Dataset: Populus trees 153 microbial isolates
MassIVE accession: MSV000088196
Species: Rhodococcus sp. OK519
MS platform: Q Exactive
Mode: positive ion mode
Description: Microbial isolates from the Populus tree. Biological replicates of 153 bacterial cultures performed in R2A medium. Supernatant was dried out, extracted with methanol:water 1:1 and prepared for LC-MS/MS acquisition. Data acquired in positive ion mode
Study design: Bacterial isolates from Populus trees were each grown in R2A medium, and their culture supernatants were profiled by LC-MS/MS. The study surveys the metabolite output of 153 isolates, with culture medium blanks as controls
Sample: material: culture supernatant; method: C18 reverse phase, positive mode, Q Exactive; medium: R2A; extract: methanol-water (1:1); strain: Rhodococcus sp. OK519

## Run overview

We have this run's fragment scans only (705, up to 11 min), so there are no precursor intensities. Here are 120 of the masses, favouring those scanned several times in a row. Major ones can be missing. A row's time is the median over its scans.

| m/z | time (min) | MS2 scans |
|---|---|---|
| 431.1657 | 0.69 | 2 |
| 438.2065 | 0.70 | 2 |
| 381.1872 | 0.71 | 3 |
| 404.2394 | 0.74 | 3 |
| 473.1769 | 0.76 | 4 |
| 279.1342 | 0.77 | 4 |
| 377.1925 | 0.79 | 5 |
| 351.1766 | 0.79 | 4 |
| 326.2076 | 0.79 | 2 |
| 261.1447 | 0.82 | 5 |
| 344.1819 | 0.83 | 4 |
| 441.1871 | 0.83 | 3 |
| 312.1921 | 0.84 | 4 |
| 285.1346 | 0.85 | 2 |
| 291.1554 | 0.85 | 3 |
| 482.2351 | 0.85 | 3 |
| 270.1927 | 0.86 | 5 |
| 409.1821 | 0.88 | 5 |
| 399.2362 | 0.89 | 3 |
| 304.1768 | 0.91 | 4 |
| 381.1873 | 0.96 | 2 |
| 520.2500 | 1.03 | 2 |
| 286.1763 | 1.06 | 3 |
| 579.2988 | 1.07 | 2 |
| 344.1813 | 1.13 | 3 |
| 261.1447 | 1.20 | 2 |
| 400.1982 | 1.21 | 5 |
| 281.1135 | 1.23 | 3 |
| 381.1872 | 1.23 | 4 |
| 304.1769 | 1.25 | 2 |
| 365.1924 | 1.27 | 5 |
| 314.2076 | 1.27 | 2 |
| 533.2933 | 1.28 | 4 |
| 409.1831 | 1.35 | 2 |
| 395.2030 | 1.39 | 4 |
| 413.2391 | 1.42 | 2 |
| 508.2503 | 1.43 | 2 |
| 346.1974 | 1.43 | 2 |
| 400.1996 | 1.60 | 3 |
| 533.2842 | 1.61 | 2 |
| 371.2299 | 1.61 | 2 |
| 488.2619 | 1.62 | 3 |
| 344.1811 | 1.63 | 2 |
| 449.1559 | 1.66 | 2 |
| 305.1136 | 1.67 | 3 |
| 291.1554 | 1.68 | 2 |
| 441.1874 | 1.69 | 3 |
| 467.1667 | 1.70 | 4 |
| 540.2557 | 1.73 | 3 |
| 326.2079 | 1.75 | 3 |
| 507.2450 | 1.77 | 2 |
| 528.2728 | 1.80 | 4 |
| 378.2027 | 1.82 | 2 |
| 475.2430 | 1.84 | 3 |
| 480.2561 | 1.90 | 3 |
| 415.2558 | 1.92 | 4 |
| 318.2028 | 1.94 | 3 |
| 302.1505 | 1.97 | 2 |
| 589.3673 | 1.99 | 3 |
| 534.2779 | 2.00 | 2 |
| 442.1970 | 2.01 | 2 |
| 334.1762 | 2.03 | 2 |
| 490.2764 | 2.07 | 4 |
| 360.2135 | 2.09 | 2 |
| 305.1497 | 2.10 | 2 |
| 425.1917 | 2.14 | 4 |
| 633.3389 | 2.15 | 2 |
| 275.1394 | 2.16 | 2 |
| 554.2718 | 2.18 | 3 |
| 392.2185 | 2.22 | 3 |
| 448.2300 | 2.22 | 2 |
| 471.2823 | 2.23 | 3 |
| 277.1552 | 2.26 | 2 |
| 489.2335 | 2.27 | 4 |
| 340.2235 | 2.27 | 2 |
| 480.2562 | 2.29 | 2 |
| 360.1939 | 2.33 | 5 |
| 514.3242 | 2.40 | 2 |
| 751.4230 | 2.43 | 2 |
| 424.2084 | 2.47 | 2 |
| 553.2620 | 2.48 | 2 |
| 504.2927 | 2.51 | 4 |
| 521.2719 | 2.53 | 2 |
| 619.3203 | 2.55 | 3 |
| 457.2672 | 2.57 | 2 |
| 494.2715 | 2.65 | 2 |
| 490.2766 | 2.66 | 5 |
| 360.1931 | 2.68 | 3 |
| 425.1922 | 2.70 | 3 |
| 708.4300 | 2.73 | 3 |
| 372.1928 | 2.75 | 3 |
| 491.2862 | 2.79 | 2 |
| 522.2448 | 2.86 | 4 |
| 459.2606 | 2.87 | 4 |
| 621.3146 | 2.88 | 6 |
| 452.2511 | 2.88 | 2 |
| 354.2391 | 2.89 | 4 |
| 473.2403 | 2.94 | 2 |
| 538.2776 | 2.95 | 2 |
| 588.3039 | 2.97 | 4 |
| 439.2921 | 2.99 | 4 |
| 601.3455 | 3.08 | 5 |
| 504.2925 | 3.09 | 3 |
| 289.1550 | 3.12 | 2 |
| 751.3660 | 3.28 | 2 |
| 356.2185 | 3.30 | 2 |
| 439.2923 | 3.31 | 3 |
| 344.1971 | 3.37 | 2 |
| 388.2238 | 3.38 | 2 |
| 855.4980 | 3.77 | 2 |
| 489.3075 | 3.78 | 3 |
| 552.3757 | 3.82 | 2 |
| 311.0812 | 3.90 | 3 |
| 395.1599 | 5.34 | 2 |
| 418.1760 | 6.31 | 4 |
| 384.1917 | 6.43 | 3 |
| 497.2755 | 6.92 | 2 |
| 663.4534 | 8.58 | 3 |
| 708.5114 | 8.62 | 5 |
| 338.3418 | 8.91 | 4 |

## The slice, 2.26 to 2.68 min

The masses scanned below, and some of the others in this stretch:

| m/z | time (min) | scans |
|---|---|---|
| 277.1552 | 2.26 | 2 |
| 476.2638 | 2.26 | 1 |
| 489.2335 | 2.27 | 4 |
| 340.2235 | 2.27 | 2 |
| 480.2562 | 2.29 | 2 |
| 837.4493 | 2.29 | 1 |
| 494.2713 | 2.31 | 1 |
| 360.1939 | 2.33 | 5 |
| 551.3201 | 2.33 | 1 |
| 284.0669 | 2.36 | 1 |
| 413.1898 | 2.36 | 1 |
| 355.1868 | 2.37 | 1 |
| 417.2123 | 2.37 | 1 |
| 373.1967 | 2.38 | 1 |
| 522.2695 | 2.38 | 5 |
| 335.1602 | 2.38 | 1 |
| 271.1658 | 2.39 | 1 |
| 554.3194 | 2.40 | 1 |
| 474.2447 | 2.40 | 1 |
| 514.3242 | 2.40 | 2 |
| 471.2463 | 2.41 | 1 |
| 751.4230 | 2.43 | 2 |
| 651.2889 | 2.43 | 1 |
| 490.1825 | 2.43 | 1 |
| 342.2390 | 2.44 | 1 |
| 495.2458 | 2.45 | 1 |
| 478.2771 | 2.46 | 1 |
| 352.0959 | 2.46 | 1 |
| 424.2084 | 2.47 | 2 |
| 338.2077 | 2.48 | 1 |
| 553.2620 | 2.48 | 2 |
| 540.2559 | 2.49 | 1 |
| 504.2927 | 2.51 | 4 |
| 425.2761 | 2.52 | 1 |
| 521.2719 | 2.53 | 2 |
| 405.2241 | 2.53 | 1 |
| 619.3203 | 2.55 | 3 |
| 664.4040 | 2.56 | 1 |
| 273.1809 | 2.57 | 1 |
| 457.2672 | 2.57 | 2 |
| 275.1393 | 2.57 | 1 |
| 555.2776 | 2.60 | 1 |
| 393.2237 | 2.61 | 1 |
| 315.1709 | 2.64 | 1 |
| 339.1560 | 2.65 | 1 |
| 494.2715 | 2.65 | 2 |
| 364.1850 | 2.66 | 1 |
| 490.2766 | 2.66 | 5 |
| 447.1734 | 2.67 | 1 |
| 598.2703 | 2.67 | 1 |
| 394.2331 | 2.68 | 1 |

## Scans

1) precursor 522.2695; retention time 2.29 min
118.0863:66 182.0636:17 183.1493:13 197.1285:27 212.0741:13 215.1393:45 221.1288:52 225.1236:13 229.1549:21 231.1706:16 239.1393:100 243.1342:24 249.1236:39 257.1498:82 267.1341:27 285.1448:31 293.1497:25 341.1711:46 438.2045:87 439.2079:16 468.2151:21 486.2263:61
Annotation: Small ions: 118.0863 C5H12NO2+.

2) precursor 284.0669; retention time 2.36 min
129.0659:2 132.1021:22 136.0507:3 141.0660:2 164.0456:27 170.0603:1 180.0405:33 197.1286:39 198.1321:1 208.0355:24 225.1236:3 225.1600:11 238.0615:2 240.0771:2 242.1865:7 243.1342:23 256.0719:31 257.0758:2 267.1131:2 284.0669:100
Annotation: Ion C14H10N3O4+, likely [M+H]+ of C14H9N3O4; structure open.
Peaks: 136.0507 C6H6N3O+; 164.0456 C7H6N3O2+; 180.0405 C7H6N3O3+; 208.0355 C8H6N3O4+; 238.0615 C13H8N3O2+; 240.0771 C13H10N3O2+; 256.0719 C13H10N3O3+; 284.0669 C14H10N3O4+ (precursor)

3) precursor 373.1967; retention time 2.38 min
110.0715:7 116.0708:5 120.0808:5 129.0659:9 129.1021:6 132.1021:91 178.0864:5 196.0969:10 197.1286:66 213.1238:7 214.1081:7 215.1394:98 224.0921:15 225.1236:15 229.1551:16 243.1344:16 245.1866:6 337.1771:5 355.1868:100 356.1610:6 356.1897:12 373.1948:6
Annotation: Ion C17H29N2O7+, likely [M+H]+ of C17H28N2O7; structure open. A better scan would help confirm this.
Peaks: 116.0708 C5H10NO2+; 120.0808 C8H10N+; 129.0659 C5H9N2O2+; 129.1021 C6H13N2O+; 132.1021 C6H14NO2+; 178.0864 C10H12NO2+; 196.0969 C10H14NO3+; 197.1286 C10H17N2O2+; 213.1238 C10H17N2O3+; 214.1081 C10H16NO4+; 215.1394 C10H19N2O3+; 224.0921 C11H14NO4+; 225.1236 C11H17N2O3+; 229.1551 C11H21N2O3+; 243.1344 C11H19N2O4+; 245.1866 C12H25N2O3+; 337.1771 C17H25N2O5+; 355.1868 C17H27N2O6+; 373.1948 C17H29N2O7+ (precursor)

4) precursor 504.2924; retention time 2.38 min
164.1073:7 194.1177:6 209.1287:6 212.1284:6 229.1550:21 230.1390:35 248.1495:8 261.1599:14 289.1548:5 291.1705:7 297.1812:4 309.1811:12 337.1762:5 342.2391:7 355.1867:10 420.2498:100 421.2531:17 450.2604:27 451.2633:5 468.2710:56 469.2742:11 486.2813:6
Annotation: Ion formula probably C23H42N3O9+.
Peaks: 164.1073 C10H14NO+; 194.1177 C11H16NO2+; 209.1287 C11H17N2O2+; 212.1284 C11H18NO3+; 229.1550 C11H21N2O3+; 230.1390 C11H20NO4+; 248.1495 C11H22NO5+; 261.1599 C15H21N2O2+; 297.1812 C15H25N2O4+; 309.1811 C16H25N2O4+; 342.2391 C17H32N3O4+; 355.1867 C17H27N2O6+; 420.2498 C22H34N3O5+; 450.2604 C23H36N3O6+; 468.2710 C23H38N3O7+; 486.2813 C23H40N3O8+

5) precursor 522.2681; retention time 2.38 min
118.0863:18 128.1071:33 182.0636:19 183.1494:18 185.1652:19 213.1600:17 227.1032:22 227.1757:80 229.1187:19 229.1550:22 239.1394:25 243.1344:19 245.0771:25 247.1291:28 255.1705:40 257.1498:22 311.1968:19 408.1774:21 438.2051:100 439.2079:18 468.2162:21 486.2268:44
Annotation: Small ions: 128.1071 C7H14NO+, 118.0863 C5H12NO2+.

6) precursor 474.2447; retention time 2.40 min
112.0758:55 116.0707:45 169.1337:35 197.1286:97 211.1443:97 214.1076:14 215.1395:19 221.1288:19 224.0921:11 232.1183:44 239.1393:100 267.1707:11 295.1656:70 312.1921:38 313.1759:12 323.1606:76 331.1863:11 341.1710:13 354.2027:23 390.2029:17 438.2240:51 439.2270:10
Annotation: Ion C21H36N3O9+, likely [M+H]+ of C21H35N3O9; structure open.
Peaks: 112.0758 C6H10NO+; 116.0707 C5H10NO2+; 169.1337 C9H17N2O+; 197.1286 C10H17N2O2+; 211.1443 C11H19N2O2+; 214.1076 C10H16NO4+; 215.1395 C10H19N2O3+; 221.1288 C12H17N2O2+; 224.0921 C11H14NO4+; 232.1183 C10H18NO5+; 239.1393 C12H19N2O3+; 267.1707 C14H23N2O3+; 295.1656 C15H23N2O4+; 312.1921 C15H26N3O4+; 313.1759 C15H25N2O5+; 323.1606 C16H23N2O5+; 331.1863 C15H27N2O6+; 341.1710 C16H25N2O6+; 354.2027 C17H28N3O5+; 390.2029 C20H28N3O5+; 438.2240 C21H32N3O7+

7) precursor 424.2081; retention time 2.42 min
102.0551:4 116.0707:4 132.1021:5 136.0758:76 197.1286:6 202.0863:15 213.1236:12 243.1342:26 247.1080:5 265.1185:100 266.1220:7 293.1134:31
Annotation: [M+H]+ of C20H29N3O7; a weak lead is Tyr-Leu-Glu, CC(C)CC(NC(=O)C(N)Cc1ccc(O)cc1)C(=O)NC(CCC(=O)O)C(=O)O or something close to it.
Peaks: 102.0551 C4H8NO2+; 116.0707 C5H10NO2+; 132.1021 C6H14NO2+; 136.0758 C8H10NO+; 197.1286 C10H17N2O2+; 202.0863 C12H12NO2+; 213.1236 C10H17N2O3+; 243.1342 C11H19N2O4+; 247.1080 C13H15N2O3+; 265.1185 C13H17N2O4+; 293.1134 C14H17N2O5+

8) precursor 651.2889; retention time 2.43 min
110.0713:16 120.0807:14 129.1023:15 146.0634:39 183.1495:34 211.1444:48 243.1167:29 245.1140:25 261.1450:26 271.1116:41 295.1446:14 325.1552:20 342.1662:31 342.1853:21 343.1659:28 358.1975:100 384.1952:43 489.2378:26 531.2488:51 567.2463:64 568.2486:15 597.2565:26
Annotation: Ion formula probably C30H43N4O12+. A better scan would help confirm this.
Peaks: 110.0713 C5H8N3+; 120.0807 C8H10N+; 129.1023 C6H13N2O+; 183.1495 C10H19N2O+; 211.1444 C11H19N2O2+; 243.1167 C19H15+; 245.1140 C10H17N2O5+; 261.1450 C11H21N2O5+; 271.1116 C20H15O+; 295.1446 C18H19N2O2+; 325.1552 C19H21N2O3+; 342.1662 C15H24N3O6+; 342.1853 C24H24NO+; 343.1659 C19H23N2O4+; 358.1975 C16H28N3O6+; 489.2378 C29H33N2O5+; 531.2488 C28H37NO9+•; 597.2565 C30H37N4O9+

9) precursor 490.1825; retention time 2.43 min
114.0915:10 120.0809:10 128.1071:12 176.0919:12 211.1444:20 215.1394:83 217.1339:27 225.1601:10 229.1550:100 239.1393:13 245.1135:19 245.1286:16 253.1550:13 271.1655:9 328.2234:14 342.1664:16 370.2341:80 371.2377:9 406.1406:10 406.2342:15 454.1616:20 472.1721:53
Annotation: Precursor loses H2O to 472.1721, 2 H2O to 454.1616. Small ions: 128.1071 C7H14NO+, 120.0809 C8H10N+, 114.0915 C6H12NO+.

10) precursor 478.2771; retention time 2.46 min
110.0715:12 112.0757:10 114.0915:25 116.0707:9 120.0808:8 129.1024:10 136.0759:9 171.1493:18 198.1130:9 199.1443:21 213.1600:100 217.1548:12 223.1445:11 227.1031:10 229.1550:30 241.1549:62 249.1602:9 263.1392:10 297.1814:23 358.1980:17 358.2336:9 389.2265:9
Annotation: Ion formula probably C21H40N3O9+.
Peaks: 110.0715 C5H8N3+; 112.0757 C6H10NO+; 114.0915 C6H12NO+; 116.0707 C5H10NO2+; 120.0808 C8H10N+; 129.1024 C6H13N2O+; 136.0759 C8H10NO+; 171.1493 C9H19N2O+; 198.1130 C10H16NO3+; 199.1443 C10H19N2O2+; 213.1600 C11H21N2O2+; 217.1548 C10H21N2O3+; 223.1445 C12H19N2O2+; 227.1031 C10H15N2O4+; 229.1550 C11H21N2O3+; 241.1549 C12H21N2O3+; 249.1602 C14H21N2O2+; 297.1814 C15H25N2O4+; 358.1980 C16H28N3O6+; 358.2336 C17H32N3O5+

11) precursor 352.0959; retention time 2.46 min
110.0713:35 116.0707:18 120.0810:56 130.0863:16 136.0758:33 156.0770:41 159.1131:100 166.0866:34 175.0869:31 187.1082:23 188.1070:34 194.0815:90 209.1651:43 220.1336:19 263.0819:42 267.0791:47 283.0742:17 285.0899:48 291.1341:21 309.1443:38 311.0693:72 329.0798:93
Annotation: Small ions: 166.0866 C9H12NO2+, 156.0770 C6H10N3O2+, 136.0758 C8H10NO+, 130.0863 C6H12NO2+, 120.0810 C8H10N+, 116.0707 C5H10NO2+, 110.0713 C5H8N3+.

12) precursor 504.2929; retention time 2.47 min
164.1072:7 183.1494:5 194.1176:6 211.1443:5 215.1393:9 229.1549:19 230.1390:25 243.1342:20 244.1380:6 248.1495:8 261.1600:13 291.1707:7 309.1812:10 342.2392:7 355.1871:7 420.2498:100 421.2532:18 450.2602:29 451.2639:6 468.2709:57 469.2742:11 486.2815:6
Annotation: Precursor loses 2 H2O to 468.2709, 3 H2O to 450.2602. Small ions: 164.1072 C10H14NO+. Formula candidates: C23H42N3O9+ 0.12.

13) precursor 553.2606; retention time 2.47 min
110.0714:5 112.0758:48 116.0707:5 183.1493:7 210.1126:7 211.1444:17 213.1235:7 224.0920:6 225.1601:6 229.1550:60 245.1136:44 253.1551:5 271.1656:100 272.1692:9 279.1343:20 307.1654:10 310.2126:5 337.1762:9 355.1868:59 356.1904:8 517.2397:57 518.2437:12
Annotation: Precursor loses 2 H2O to 517.2397, C12H20O10 to 229.1550. Small ions: 112.0758 C6H10NO+, 110.0714 C5H8N3+.

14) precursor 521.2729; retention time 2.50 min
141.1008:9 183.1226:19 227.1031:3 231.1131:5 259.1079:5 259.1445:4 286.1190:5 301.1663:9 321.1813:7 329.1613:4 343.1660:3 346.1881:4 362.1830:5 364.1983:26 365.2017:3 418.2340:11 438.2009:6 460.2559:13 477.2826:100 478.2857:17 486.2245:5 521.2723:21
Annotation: Ion formula probably C24H37N6O7+.
Peaks: 231.1131 C13H15N2O2+; 259.1079 C14H15N2O3+; 286.1190 C15H16N3O3+; 301.1663 C16H21N4O2+; 321.1813 C17H25N2O4+; 329.1613 C17H21N4O3+; 362.1830 C17H24N5O4+; 364.1983 C17H26N5O4+; 418.2340 C22H32N3O5+; 460.2559 C23H34N5O5+; 477.2826 C23H37N6O5+; 521.2723 C24H37N6O7+ (precursor)

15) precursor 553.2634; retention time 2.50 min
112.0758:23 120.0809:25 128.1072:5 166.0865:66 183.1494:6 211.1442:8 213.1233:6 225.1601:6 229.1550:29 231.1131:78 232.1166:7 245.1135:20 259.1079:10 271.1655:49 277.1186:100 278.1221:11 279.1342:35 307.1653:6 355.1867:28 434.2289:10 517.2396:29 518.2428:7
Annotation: Small ions: 128.1072 C7H14NO+, 120.0809 C8H10N+, 112.0758 C6H10NO+.

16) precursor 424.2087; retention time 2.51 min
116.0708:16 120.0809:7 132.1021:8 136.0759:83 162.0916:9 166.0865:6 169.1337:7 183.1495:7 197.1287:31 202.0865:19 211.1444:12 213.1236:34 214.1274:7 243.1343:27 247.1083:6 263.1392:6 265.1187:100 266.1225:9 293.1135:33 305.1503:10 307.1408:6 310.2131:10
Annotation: [M+H]+ of C20H29N3O7; a weak lead is Tyr-Leu-Glu, CC(C)CC(NC(=O)C(N)Cc1ccc(O)cc1)C(=O)NC(CCC(=O)O)C(=O)O or something close to it.
Peaks: 116.0708 C5H10NO2+; 120.0809 C8H10N+; 132.1021 C6H14NO2+; 136.0759 C8H10NO+; 162.0916 C10H12NO+; 166.0865 C9H12NO2+; 169.1337 C9H17N2O+; 183.1495 C10H19N2O+; 197.1287 C10H17N2O2+; 202.0865 C12H12NO2+; 211.1444 C11H19N2O2+; 213.1236 C10H17N2O3+; 243.1343 C11H19N2O4+; 247.1083 C13H15N2O3+; 263.1392 C14H19N2O3+; 265.1187 C13H17N2O4+; 293.1135 C14H17N2O5+; 305.1503 C16H21N2O4+; 310.2131 C16H28N3O3+

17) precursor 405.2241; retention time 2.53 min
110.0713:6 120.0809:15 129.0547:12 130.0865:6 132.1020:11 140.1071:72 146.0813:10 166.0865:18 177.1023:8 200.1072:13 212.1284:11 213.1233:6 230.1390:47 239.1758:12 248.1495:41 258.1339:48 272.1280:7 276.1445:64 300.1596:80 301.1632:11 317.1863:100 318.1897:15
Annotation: Small ions: 146.0813 C6H12NO3+, 140.1071 C8H14NO+, 132.1020 C6H14NO2+, 130.0865 C6H12NO2+, 129.0547 C6H9O3+, 120.0809 C8H10N+, 110.0713 C5H8N3+.

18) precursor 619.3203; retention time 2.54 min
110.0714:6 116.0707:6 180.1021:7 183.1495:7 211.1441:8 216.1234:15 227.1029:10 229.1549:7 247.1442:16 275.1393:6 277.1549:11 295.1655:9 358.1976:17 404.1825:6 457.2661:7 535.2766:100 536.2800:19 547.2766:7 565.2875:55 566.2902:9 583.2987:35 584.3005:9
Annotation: Precursor loses 2 H2O to 583.2987, 3 H2O to 565.2875. Small ions: 116.0707 C5H10NO2+, 110.0714 C5H8N3+.

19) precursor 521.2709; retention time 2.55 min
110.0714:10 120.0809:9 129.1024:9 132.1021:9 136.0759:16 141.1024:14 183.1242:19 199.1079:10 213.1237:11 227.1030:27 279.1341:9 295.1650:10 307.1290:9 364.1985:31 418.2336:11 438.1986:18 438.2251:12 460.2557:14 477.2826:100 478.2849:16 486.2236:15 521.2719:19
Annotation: Ion formula probably C23H41N2O11+. A better scan would help confirm this.
Peaks: 120.0809 C8H10N+; 129.1024 C6H13N2O+; 132.1021 C6H14NO2+; 136.0759 C8H10NO+; 141.1024 C7H13N2O+; 199.1079 C9H15N2O3+; 213.1237 C10H17N2O3+; 227.1030 C10H15N2O4+; 279.1341 C14H19N2O4+; 295.1650 C15H23N2O4+; 438.1986 C18H32NO11+; 460.2557 C22H38NO9+; 477.2826 C22H41N2O9+; 521.2719 C23H41N2O11+ (precursor)

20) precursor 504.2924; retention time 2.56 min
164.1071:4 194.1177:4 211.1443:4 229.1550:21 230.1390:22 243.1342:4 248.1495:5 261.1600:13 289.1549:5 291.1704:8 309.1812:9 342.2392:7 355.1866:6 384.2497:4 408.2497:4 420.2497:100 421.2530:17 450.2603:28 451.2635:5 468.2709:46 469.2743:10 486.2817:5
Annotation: Ion formula probably C23H42N3O9+.
Peaks: 164.1071 C10H14NO+; 194.1177 C11H16NO2+; 229.1550 C11H21N2O3+; 230.1390 C11H20NO4+; 248.1495 C11H22NO5+; 261.1600 C15H21N2O2+; 309.1812 C16H25N2O4+; 342.2392 C17H32N3O4+; 355.1866 C17H27N2O6+; 384.2497 C19H34N3O5+; 408.2497 C21H34N3O5+; 420.2497 C22H34N3O5+; 450.2603 C23H36N3O6+; 468.2709 C23H38N3O7+; 486.2817 C23H40N3O8+

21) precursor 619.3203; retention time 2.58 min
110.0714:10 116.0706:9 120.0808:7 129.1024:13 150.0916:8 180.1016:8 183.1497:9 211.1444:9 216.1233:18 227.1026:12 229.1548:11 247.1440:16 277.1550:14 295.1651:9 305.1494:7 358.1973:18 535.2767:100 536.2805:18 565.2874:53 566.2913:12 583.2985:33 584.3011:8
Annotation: Precursor loses 2 H2O to 583.2985, 3 H2O to 565.2874. Small ions: 150.0916 C9H12NO+, 129.1024 C6H13N2O+, 120.0808 C8H10N+, 116.0706 C5H10NO2+, 110.0714 C5H8N3+.

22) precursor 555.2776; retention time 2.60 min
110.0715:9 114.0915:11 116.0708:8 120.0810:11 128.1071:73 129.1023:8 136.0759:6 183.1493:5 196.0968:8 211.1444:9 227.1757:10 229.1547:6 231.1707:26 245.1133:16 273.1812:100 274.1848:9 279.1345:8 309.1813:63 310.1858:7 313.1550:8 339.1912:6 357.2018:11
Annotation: Precursor loses C12H20O10 to 231.1707. Small ions: 136.0759 C8H10NO+, 129.1023 C6H13N2O+, 128.1071 C7H14NO+, 120.0810 C8H10N+, 116.0708 C5H10NO2+, 114.0915 C6H12NO+, 110.0715 C5H8N3+. Formula candidates: C24H39N6O9+ 0.14.

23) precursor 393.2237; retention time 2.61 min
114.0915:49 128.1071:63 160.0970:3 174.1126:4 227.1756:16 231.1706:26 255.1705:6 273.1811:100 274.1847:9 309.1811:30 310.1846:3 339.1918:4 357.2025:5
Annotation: Ion formula probably C17H33N2O8+.
Peaks: 114.0915 C6H12NO+; 128.1071 C7H14NO+; 227.1756 C12H23N2O2+; 231.1706 C11H23N2O3+; 255.1705 C13H23N2O3+; 273.1811 C13H25N2O4+; 309.1811 C16H25N2O4+; 357.2025 C17H29N2O6+

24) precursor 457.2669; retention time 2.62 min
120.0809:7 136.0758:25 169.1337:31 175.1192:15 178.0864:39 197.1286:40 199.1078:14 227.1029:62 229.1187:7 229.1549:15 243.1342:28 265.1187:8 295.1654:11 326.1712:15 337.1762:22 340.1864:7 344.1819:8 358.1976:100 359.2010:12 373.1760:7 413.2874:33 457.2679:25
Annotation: Ion C21H37N4O7+, likely [M+H]+ of C21H36N4O7; structure open.
Peaks: 120.0809 C8H10N+; 136.0758 C8H10NO+; 169.1337 C9H17N2O+; 175.1192 C6H15N4O2+; 178.0864 C10H12NO2+; 197.1286 C10H17N2O2+; 199.1078 C9H15N2O3+; 227.1029 C10H15N2O4+; 229.1187 C10H17N2O4+; 229.1549 C11H21N2O3+; 243.1342 C11H19N2O4+; 265.1187 C13H17N2O4+; 295.1654 C15H23N2O4+; 326.1712 C15H24N3O5+; 337.1762 C17H25N2O5+; 340.1864 C16H26N3O5+; 344.1819 C15H26N3O6+; 358.1976 C16H28N3O6+; 457.2679 C21H37N4O7+ (precursor)

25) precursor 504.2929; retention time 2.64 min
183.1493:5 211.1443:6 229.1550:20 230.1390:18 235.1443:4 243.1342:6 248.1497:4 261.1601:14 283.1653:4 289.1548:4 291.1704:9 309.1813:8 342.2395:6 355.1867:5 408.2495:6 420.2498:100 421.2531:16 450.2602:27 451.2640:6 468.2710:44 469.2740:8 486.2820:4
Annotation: Precursor loses 2 H2O to 468.2710, 3 H2O to 450.2602. Formula candidates: C23H42N3O9+ 0.21.

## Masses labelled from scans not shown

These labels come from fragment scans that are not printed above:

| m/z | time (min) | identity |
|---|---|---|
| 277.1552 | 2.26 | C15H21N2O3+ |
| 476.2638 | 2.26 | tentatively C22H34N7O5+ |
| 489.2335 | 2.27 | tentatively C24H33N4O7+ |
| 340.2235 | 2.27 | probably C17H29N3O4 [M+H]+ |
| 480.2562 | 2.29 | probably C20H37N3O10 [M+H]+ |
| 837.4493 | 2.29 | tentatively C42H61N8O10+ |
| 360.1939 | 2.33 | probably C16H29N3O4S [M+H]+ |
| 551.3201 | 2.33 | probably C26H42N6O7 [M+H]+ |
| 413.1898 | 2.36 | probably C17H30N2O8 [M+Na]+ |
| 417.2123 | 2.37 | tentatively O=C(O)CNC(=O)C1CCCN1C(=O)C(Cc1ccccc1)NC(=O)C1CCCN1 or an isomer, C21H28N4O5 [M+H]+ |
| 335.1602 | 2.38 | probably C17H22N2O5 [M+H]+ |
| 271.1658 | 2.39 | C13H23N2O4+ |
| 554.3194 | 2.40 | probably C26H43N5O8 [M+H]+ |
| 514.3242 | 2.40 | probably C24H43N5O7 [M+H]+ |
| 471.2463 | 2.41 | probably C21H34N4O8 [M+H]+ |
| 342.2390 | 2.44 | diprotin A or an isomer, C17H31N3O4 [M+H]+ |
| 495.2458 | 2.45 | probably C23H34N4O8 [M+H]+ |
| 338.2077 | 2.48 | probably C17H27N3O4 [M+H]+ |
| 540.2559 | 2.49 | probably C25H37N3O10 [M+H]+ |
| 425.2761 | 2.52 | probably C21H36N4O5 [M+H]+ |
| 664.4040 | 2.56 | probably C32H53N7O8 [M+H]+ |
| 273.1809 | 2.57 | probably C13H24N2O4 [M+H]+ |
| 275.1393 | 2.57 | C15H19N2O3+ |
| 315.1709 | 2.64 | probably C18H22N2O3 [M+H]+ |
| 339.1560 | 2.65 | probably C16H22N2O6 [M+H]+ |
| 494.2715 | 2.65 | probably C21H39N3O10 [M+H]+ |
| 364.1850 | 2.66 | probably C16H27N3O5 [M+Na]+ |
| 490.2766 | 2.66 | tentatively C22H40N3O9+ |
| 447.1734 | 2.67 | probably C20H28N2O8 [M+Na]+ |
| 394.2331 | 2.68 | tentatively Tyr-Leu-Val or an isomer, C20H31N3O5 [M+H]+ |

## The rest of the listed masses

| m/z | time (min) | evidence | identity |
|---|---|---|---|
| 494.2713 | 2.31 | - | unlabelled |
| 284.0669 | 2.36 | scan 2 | probably C14H9N3O4 [M+H]+ |
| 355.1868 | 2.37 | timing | probably [M+H-H2O]+ of the molecule that gives 373.1967 (C17H28N2O7) |
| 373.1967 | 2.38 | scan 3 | probably C17H28N2O7 [M+H]+ |
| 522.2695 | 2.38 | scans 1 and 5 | unlabelled |
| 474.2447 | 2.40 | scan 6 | probably C21H35N3O9 [M+H]+ |
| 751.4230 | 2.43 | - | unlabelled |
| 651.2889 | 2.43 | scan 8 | tentatively C30H43N4O12+ |
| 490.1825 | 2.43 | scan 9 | unlabelled |
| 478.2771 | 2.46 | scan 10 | tentatively C21H40N3O9+ |
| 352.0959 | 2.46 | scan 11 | unlabelled |
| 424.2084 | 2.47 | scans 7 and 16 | tentatively Tyr-Leu-Glu or an isomer, C20H29N3O7 [M+H]+ |
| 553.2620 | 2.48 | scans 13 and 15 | unlabelled |
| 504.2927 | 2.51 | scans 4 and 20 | tentatively C23H42N3O9+ |
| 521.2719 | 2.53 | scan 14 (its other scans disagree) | tentatively C24H37N6O7+ |
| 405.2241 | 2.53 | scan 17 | unlabelled |
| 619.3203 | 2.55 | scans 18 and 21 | unlabelled |
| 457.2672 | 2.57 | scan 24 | probably C21H36N4O7 [M+H]+ |
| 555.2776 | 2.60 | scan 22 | unlabelled |
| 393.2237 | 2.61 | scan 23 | tentatively C17H33N2O8+ |
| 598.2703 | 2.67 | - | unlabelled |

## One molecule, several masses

- At 2.38 min, 2 masses probably come from one molecule, C17H28N2O7: 373.1967 [M+H]+ and 355.1868 [M+H-H2O]+.